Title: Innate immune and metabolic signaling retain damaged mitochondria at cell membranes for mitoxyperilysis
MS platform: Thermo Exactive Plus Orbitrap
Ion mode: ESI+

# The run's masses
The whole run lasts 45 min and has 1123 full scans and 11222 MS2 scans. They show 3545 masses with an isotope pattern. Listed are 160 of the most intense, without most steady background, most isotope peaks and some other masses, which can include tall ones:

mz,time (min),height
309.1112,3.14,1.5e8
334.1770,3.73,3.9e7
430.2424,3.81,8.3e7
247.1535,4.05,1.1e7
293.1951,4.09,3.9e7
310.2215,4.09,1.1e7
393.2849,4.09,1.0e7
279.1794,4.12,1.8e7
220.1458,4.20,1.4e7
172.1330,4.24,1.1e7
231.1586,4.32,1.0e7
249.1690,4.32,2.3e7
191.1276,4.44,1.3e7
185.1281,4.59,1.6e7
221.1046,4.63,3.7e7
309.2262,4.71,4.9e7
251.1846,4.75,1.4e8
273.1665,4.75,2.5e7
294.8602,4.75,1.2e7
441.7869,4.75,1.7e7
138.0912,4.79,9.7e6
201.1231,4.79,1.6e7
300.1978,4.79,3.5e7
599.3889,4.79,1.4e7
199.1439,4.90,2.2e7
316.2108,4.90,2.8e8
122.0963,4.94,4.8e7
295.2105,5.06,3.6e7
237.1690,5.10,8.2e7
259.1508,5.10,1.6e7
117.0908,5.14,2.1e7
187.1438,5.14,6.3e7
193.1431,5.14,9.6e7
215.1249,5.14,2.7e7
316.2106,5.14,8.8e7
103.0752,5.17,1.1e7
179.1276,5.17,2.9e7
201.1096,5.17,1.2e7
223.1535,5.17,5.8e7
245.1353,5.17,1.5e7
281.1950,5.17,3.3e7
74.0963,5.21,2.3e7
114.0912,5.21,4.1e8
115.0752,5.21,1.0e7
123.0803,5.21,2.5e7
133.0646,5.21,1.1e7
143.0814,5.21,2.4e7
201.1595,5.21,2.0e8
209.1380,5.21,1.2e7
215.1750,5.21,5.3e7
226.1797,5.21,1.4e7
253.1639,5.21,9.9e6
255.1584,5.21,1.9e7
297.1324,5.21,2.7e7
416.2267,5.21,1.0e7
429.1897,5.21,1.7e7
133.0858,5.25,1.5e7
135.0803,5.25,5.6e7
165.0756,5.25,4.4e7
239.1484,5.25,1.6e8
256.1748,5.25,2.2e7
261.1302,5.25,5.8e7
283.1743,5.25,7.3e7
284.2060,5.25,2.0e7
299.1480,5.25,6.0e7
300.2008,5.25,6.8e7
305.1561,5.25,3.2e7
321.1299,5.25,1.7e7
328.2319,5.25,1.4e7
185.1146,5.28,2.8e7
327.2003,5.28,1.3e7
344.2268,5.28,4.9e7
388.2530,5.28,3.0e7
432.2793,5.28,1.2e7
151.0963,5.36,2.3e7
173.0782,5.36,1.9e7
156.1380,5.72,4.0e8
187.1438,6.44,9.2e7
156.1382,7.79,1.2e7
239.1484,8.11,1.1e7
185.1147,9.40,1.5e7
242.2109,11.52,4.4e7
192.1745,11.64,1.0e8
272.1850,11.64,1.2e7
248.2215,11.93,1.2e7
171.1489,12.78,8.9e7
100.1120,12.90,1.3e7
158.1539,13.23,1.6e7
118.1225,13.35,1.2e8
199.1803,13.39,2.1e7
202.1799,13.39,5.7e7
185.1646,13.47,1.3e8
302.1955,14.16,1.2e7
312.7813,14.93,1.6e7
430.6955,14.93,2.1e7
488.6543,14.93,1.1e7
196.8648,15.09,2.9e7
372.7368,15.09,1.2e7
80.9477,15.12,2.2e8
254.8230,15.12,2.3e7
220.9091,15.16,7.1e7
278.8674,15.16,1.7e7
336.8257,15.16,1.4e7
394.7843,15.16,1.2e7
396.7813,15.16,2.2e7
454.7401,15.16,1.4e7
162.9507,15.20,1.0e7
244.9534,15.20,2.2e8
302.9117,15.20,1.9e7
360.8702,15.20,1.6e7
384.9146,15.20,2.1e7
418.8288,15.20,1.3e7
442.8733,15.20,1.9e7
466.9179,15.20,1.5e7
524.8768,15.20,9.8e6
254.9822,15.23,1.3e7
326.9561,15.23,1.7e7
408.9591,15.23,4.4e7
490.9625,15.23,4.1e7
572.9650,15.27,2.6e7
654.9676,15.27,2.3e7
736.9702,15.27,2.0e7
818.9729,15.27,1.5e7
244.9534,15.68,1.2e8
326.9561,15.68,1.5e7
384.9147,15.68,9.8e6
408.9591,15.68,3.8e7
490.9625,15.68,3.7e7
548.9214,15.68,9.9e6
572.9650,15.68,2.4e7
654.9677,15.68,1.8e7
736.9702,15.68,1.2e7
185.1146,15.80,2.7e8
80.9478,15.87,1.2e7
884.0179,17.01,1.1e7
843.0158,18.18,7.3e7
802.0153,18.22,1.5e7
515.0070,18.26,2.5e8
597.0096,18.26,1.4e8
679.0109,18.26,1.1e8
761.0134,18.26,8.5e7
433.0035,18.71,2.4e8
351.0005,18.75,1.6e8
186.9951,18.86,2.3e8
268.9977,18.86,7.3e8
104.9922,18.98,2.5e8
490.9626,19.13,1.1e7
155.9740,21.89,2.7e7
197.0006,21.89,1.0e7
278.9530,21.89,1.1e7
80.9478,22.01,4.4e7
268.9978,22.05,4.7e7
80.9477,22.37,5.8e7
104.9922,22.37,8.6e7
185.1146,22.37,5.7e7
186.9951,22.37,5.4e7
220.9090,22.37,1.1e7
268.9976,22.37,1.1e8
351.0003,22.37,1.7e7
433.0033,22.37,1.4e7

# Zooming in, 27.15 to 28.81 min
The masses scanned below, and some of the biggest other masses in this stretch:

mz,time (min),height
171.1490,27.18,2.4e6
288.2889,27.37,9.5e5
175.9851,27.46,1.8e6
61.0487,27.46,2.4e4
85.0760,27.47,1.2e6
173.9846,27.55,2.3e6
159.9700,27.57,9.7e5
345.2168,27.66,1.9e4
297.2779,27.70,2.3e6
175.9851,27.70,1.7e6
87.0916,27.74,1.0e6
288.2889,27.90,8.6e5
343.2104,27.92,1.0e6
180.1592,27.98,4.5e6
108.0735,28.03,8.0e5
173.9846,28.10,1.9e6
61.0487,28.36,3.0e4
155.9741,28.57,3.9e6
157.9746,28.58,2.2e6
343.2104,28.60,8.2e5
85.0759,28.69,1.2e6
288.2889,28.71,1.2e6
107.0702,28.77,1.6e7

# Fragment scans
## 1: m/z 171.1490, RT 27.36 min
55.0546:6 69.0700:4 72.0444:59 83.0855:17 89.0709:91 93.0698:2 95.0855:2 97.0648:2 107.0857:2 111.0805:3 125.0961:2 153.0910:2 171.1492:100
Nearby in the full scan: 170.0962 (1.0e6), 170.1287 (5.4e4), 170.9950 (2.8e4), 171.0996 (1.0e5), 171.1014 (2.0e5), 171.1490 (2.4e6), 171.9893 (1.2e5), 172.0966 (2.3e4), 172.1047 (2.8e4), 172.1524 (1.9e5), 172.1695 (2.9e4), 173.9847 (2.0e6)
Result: Ion C9H19N2O+, likely [M+H]+ of C9H18N2O; structure open. Estimated probability 0.90.
Ranked candidates for C9H18N2O [M+H]+:
- 3-Cyclohexyl-1,1-dimethylurea, CN(C)C(=O)NC1CCCCC1 0.28
- other 0.72
Peak assignments:
- 55.0546 = C4H7+
- 69.0700 = C5H9+
- 72.0444 = C3H6NO+ (C6H13N lost)
- 83.0855 = C6H11+ (C3H8N2O lost)
- 89.0709 = C3H9N2O+ (C6H10 lost)
- 171.1492 = precursor

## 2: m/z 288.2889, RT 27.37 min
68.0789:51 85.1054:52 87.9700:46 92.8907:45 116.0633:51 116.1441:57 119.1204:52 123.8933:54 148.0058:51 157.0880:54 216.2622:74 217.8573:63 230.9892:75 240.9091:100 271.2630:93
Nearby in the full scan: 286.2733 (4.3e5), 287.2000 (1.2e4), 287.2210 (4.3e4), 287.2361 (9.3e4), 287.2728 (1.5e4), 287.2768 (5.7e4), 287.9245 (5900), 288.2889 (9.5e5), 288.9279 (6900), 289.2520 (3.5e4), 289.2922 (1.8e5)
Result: Best ion formula, uncertain: C17H38NO2+. Some main peaks are unassigned, so the spectrum may be mixed.

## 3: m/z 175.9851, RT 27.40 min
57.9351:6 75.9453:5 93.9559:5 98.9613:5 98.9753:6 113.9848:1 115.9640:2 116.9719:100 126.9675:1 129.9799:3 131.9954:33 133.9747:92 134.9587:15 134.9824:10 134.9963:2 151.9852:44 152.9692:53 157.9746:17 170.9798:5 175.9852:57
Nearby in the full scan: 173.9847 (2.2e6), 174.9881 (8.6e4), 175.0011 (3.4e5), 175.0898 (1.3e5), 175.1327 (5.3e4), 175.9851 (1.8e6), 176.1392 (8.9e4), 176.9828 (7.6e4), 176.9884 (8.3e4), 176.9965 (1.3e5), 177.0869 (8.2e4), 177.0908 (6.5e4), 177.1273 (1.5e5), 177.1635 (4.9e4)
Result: Likely inorganic or metal-containing ion. Estimated probability 0.80.

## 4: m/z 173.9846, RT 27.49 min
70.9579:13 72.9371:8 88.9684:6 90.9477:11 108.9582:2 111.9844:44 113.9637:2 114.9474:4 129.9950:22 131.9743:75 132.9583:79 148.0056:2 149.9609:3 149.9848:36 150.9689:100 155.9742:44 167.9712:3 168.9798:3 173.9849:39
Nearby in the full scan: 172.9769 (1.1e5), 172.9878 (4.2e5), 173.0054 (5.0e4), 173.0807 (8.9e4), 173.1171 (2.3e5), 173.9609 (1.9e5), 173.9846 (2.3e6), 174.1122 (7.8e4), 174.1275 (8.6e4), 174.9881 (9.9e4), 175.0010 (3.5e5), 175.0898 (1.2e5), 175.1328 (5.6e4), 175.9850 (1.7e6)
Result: Likely inorganic or metal-containing ion. Estimated probability 0.80.

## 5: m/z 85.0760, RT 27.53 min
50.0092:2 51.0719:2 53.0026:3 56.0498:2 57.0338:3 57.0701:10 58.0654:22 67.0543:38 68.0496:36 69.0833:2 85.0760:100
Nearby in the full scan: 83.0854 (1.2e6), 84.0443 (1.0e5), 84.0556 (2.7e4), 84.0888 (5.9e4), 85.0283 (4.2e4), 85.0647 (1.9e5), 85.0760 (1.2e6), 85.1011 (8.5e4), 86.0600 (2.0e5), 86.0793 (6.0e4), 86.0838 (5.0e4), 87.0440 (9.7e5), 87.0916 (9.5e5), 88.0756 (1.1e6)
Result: Ion C4H9N2+, likely [M+H]+ of C4H8N2; structure open. Estimated probability 0.95.
Ranked candidates for C4H8N2 [M+H]+:
- 4-aminobutanenitrile, N#CCCCN 0.11
- other 0.89
Peak assignments:
- 56.0498 = C3H6N+ (CH3N lost)
- 58.0654 = C3H8N+ (HCN lost)
- 68.0496 = C4H6N+ (NH3 lost)
- 85.0760 = precursor

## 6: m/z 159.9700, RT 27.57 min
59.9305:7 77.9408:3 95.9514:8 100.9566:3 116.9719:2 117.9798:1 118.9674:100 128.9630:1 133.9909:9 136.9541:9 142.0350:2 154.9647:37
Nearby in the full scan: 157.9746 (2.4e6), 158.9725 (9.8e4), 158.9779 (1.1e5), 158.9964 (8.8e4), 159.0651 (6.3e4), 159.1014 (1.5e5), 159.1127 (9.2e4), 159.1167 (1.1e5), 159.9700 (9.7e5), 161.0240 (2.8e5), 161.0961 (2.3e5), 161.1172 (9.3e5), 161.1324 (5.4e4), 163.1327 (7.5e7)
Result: Likely inorganic or metal-containing ion. Estimated probability 0.80.

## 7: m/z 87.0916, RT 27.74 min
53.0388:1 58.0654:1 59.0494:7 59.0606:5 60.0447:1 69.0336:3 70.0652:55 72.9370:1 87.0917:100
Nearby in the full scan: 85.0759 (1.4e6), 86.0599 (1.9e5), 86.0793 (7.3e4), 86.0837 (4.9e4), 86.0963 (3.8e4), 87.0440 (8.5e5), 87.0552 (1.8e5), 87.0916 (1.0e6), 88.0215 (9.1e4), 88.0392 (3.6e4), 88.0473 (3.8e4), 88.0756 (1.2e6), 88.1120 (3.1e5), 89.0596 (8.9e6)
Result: Ion C4H11N2+, likely [M+H]+ of C4H10N2; structure open. Estimated probability 0.86. The spectrum may be mixed.
Peak assignments:
- 59.0606 = C2H7N2+ (C2H4 lost)
- 70.0652 = C4H8N+ (NH3 lost)
- 87.0917 = precursor

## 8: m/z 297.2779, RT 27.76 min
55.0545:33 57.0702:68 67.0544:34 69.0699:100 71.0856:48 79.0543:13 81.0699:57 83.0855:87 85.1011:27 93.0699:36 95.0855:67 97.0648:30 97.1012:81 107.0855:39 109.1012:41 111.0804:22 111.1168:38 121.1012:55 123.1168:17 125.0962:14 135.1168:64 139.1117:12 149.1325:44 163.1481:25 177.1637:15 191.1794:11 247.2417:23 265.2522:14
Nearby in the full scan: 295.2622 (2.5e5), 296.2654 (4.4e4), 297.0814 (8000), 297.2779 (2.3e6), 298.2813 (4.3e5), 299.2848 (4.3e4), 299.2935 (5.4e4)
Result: Tentatively the lipid FA 18:1 methyl ester (C19H36O2, [M+H]+). Estimated probability 0.65.
Peak assignments:
- 55.0545 = C4H7+
- 57.0702 = C4H9+
- 67.0544 = C5H7+
- 69.0699 = C5H9+
- 71.0856 = C5H11+
- 79.0543 = C6H7+
- 81.0699 = C6H9+
- 83.0855 = C6H11+
- 85.1011 = C6H13+
- 93.0699 = C7H9+
- 95.0855 = C7H11+
- 97.0648 = C6H9O+
- 97.1012 = C7H13+
- 107.0855 = C8H11+
- 109.1012 = C8H13+
- 111.0804 = C7H11O+
- 111.1168 = C8H15+
- 121.1012 = C9H13+
- 123.1168 = C9H15+
- 125.0962 = C8H13O+
- 135.1168 = C10H15+
- 139.1117 = C9H15O+
- 149.1325 = C11H17+
- 163.1481 = C12H19+
- 247.2417 = C18H31+
- 265.2522 = C18H33O+ (CH4O lost)

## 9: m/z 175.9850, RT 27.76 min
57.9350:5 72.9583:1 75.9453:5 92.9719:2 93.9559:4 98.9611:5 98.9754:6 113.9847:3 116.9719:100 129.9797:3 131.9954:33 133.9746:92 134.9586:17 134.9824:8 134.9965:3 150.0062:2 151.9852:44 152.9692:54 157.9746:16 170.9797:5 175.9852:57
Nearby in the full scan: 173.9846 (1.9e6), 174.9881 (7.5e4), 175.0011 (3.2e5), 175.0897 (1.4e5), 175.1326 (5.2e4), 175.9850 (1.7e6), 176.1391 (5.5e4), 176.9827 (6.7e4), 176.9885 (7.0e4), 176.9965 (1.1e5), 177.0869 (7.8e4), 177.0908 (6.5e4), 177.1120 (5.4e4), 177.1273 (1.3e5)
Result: Likely inorganic or metal-containing ion. Estimated probability 0.80.

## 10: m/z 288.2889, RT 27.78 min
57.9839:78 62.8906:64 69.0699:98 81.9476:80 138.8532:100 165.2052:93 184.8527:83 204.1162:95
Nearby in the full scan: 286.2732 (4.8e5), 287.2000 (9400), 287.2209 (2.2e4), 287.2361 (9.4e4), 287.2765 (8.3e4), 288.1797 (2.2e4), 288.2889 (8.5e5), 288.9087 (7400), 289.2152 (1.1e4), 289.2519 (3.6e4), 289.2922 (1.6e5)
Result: The ion is C17H38NO2+. This scan alone may not settle the call. Some main peaks are unassigned, so the spectrum may be mixed.

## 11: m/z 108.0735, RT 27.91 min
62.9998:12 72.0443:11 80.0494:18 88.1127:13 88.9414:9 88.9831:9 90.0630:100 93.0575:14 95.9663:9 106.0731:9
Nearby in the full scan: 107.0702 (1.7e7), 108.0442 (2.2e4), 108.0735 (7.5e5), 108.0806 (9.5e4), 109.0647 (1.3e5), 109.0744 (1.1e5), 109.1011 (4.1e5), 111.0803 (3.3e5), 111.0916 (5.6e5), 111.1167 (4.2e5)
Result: Best ion formula, uncertain: C4H11O3+. The selected precursor is its M+1 isotope peak.

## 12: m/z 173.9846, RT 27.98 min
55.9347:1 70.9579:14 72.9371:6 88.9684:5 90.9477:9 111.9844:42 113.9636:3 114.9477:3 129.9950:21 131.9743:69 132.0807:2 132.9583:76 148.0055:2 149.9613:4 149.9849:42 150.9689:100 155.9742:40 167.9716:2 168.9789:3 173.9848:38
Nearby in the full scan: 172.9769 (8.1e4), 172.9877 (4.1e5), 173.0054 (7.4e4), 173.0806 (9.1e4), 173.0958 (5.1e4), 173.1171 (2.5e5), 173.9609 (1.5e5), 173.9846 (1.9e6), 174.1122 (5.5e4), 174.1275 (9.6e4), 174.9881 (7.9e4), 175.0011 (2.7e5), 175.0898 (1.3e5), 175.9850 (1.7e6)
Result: Likely inorganic or metal-containing ion. Estimated probability 0.80.

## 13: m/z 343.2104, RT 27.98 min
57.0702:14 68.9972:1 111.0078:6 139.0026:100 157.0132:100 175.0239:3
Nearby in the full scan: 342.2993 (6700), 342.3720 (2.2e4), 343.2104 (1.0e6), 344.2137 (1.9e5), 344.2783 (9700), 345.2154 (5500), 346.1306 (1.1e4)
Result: [M+H]+ of C18H30O6; a weak lead is tributyl (Z)-prop-1-ene-1,2,3-tricarboxylate, CCCCOC(=O)C=C(CC(=O)OCCCC)C(=O)OCCCC or something close to it. Estimated probability 0.53. Likely class: Carboxylic acids and derivatives.
Peak assignments:
- 57.0702 = C4H9+
- 111.0078 = C5H3O3+
- 157.0132 = C6H5O5+

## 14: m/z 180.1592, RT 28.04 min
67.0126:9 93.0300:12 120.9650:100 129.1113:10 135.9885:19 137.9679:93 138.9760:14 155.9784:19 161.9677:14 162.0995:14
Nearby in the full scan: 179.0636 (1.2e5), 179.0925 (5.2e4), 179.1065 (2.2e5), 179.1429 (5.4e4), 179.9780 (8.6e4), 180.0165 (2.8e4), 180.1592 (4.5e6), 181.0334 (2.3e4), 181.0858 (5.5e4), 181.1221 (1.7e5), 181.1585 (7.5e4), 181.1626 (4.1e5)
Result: Likely inorganic or metal-containing ion. Estimated probability 0.80.

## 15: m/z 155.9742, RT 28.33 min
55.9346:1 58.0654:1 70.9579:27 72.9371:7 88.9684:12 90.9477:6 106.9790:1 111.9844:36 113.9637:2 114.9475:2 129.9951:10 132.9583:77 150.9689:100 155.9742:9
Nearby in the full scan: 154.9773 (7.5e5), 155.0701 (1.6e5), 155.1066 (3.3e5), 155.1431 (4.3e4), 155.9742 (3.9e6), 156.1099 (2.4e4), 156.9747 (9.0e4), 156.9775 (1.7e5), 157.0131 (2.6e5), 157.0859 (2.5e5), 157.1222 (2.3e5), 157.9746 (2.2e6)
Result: Likely inorganic or metal-containing ion. Estimated probability 0.80.

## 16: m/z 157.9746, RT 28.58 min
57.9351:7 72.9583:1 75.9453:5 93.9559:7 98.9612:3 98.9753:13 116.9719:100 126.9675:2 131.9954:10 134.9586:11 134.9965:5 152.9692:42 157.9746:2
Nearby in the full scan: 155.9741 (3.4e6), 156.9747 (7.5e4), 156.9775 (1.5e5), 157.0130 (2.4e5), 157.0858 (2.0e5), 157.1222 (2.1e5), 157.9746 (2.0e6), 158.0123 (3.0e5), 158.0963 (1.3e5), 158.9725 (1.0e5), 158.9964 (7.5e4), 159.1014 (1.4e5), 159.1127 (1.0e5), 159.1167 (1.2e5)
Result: Likely inorganic or metal-containing ion. Estimated probability 0.80.

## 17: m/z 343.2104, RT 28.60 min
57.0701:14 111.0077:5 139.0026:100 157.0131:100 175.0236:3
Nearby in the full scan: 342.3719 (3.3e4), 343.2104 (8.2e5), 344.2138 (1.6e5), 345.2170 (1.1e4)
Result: [M+H]+ of C18H30O6; a weak lead is tributyl (Z)-prop-1-ene-1,2,3-tricarboxylate, CCCCOC(=O)C=C(CC(=O)OCCCC)C(=O)OCCCC or something close to it. Estimated probability 0.53.
Peak assignments:
- 57.0701 = C4H9+
- 111.0077 = C5H3O3+
- 157.0131 = C6H5O5+

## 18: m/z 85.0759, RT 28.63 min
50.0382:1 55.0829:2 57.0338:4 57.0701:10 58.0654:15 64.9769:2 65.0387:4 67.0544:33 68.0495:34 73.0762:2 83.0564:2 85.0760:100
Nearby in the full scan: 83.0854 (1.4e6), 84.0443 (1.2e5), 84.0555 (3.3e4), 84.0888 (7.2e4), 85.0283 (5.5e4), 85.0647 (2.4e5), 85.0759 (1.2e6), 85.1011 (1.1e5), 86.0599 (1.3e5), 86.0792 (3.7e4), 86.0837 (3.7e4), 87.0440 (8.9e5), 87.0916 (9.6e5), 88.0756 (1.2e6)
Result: Ion C4H9N2+, likely [M+H]+ of C4H8N2; structure open.

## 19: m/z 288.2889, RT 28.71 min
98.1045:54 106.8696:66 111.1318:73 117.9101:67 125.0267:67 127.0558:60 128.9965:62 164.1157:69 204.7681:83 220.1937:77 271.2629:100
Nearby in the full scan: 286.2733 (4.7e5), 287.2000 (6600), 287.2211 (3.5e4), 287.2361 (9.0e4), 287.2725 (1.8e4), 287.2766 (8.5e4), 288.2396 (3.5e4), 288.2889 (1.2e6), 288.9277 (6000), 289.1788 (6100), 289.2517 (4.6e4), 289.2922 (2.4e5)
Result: The ion is C17H38NO2+. Some main peaks are unassigned, so the spectrum may be mixed.

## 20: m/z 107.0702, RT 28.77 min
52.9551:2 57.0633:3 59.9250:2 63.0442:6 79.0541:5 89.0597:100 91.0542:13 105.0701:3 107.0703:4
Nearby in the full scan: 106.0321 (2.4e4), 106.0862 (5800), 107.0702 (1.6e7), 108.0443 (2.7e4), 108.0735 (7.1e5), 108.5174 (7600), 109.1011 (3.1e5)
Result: [M+H]+ of C4H10O3, probably Diethylene glycol, OCCOCCO. Estimated probability 0.71.
Ranked candidates for C4H10O3 [M+H]+:
- Diethylene glycol, OCCOCCO 0.71
- other 0.29
Peak assignments:
- 63.0442 = C2H7O2+ (C2H4O lost)
- 89.0597 = C4H9O2+ (H2O lost)
- 107.0703 = precursor

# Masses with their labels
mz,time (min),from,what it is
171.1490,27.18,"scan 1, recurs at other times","probably C9H18N2O [M+H]+ (perhaps background, or a peak's tail)"
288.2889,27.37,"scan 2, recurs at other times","tentatively C17H38NO2+ (the spectrum may be mixed) (perhaps background, or a peak's tail)"
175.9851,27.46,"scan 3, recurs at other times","probably an inorganic or metal-containing ion (perhaps background, or a peak's tail)"
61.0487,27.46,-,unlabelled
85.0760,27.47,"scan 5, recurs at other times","probably C4H8N2 [M+H]+ (perhaps background, or a peak's tail)"
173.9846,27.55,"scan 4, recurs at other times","probably an inorganic or metal-containing ion (perhaps background, or a peak's tail)"
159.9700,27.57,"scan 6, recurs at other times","probably an inorganic or metal-containing ion (perhaps background, or a peak's tail)"
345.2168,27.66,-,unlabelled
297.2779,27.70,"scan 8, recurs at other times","tentatively FA 18:1 methyl ester, C19H36O2 [M+H]+ (perhaps background, or a peak's tail)"
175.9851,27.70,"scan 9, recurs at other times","probably an inorganic or metal-containing ion (perhaps background, or a peak's tail)"
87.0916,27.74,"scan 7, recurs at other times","probably C4H10N2 [M+H]+ (the spectrum may be mixed) (perhaps background, or a peak's tail)"
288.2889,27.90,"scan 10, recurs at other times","probably C17H38NO2+ (the spectrum may be mixed) (perhaps background, or a peak's tail)"
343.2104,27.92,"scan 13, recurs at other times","tentatively tributyl (Z)-prop-1-ene-1,2,3-tricarboxylate or an isomer, C18H30O6 [M+H]+, usually a lab contaminant (perhaps background, or a peak's tail)"
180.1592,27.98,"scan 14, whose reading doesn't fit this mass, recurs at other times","unlabelled (perhaps background, or a peak's tail)"
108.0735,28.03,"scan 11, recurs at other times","perhaps an isotope peak of C4H11O3+ (perhaps background, or a peak's tail)"
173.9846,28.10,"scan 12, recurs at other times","probably an inorganic or metal-containing ion (perhaps background, or a peak's tail)"
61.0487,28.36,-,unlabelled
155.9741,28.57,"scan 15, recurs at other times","probably an inorganic or metal-containing ion (perhaps background, or a peak's tail)"
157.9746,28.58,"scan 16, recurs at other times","probably an inorganic or metal-containing ion (perhaps background, or a peak's tail)"
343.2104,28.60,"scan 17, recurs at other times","tentatively tributyl (Z)-prop-1-ene-1,2,3-tricarboxylate or an isomer, C18H30O6 [M+H]+, usually a lab contaminant (perhaps background, or a peak's tail)"
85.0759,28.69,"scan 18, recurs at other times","probably C4H8N2 [M+H]+ (perhaps background, or a peak's tail)"
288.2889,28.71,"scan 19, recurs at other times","probably C17H38NO2+ (the spectrum may be mixed) (perhaps background, or a peak's tail)"
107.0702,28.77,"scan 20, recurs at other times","likely Diethylene glycol, C4H10O3 [M+H]+, usually a lab contaminant (perhaps background, or a peak's tail)"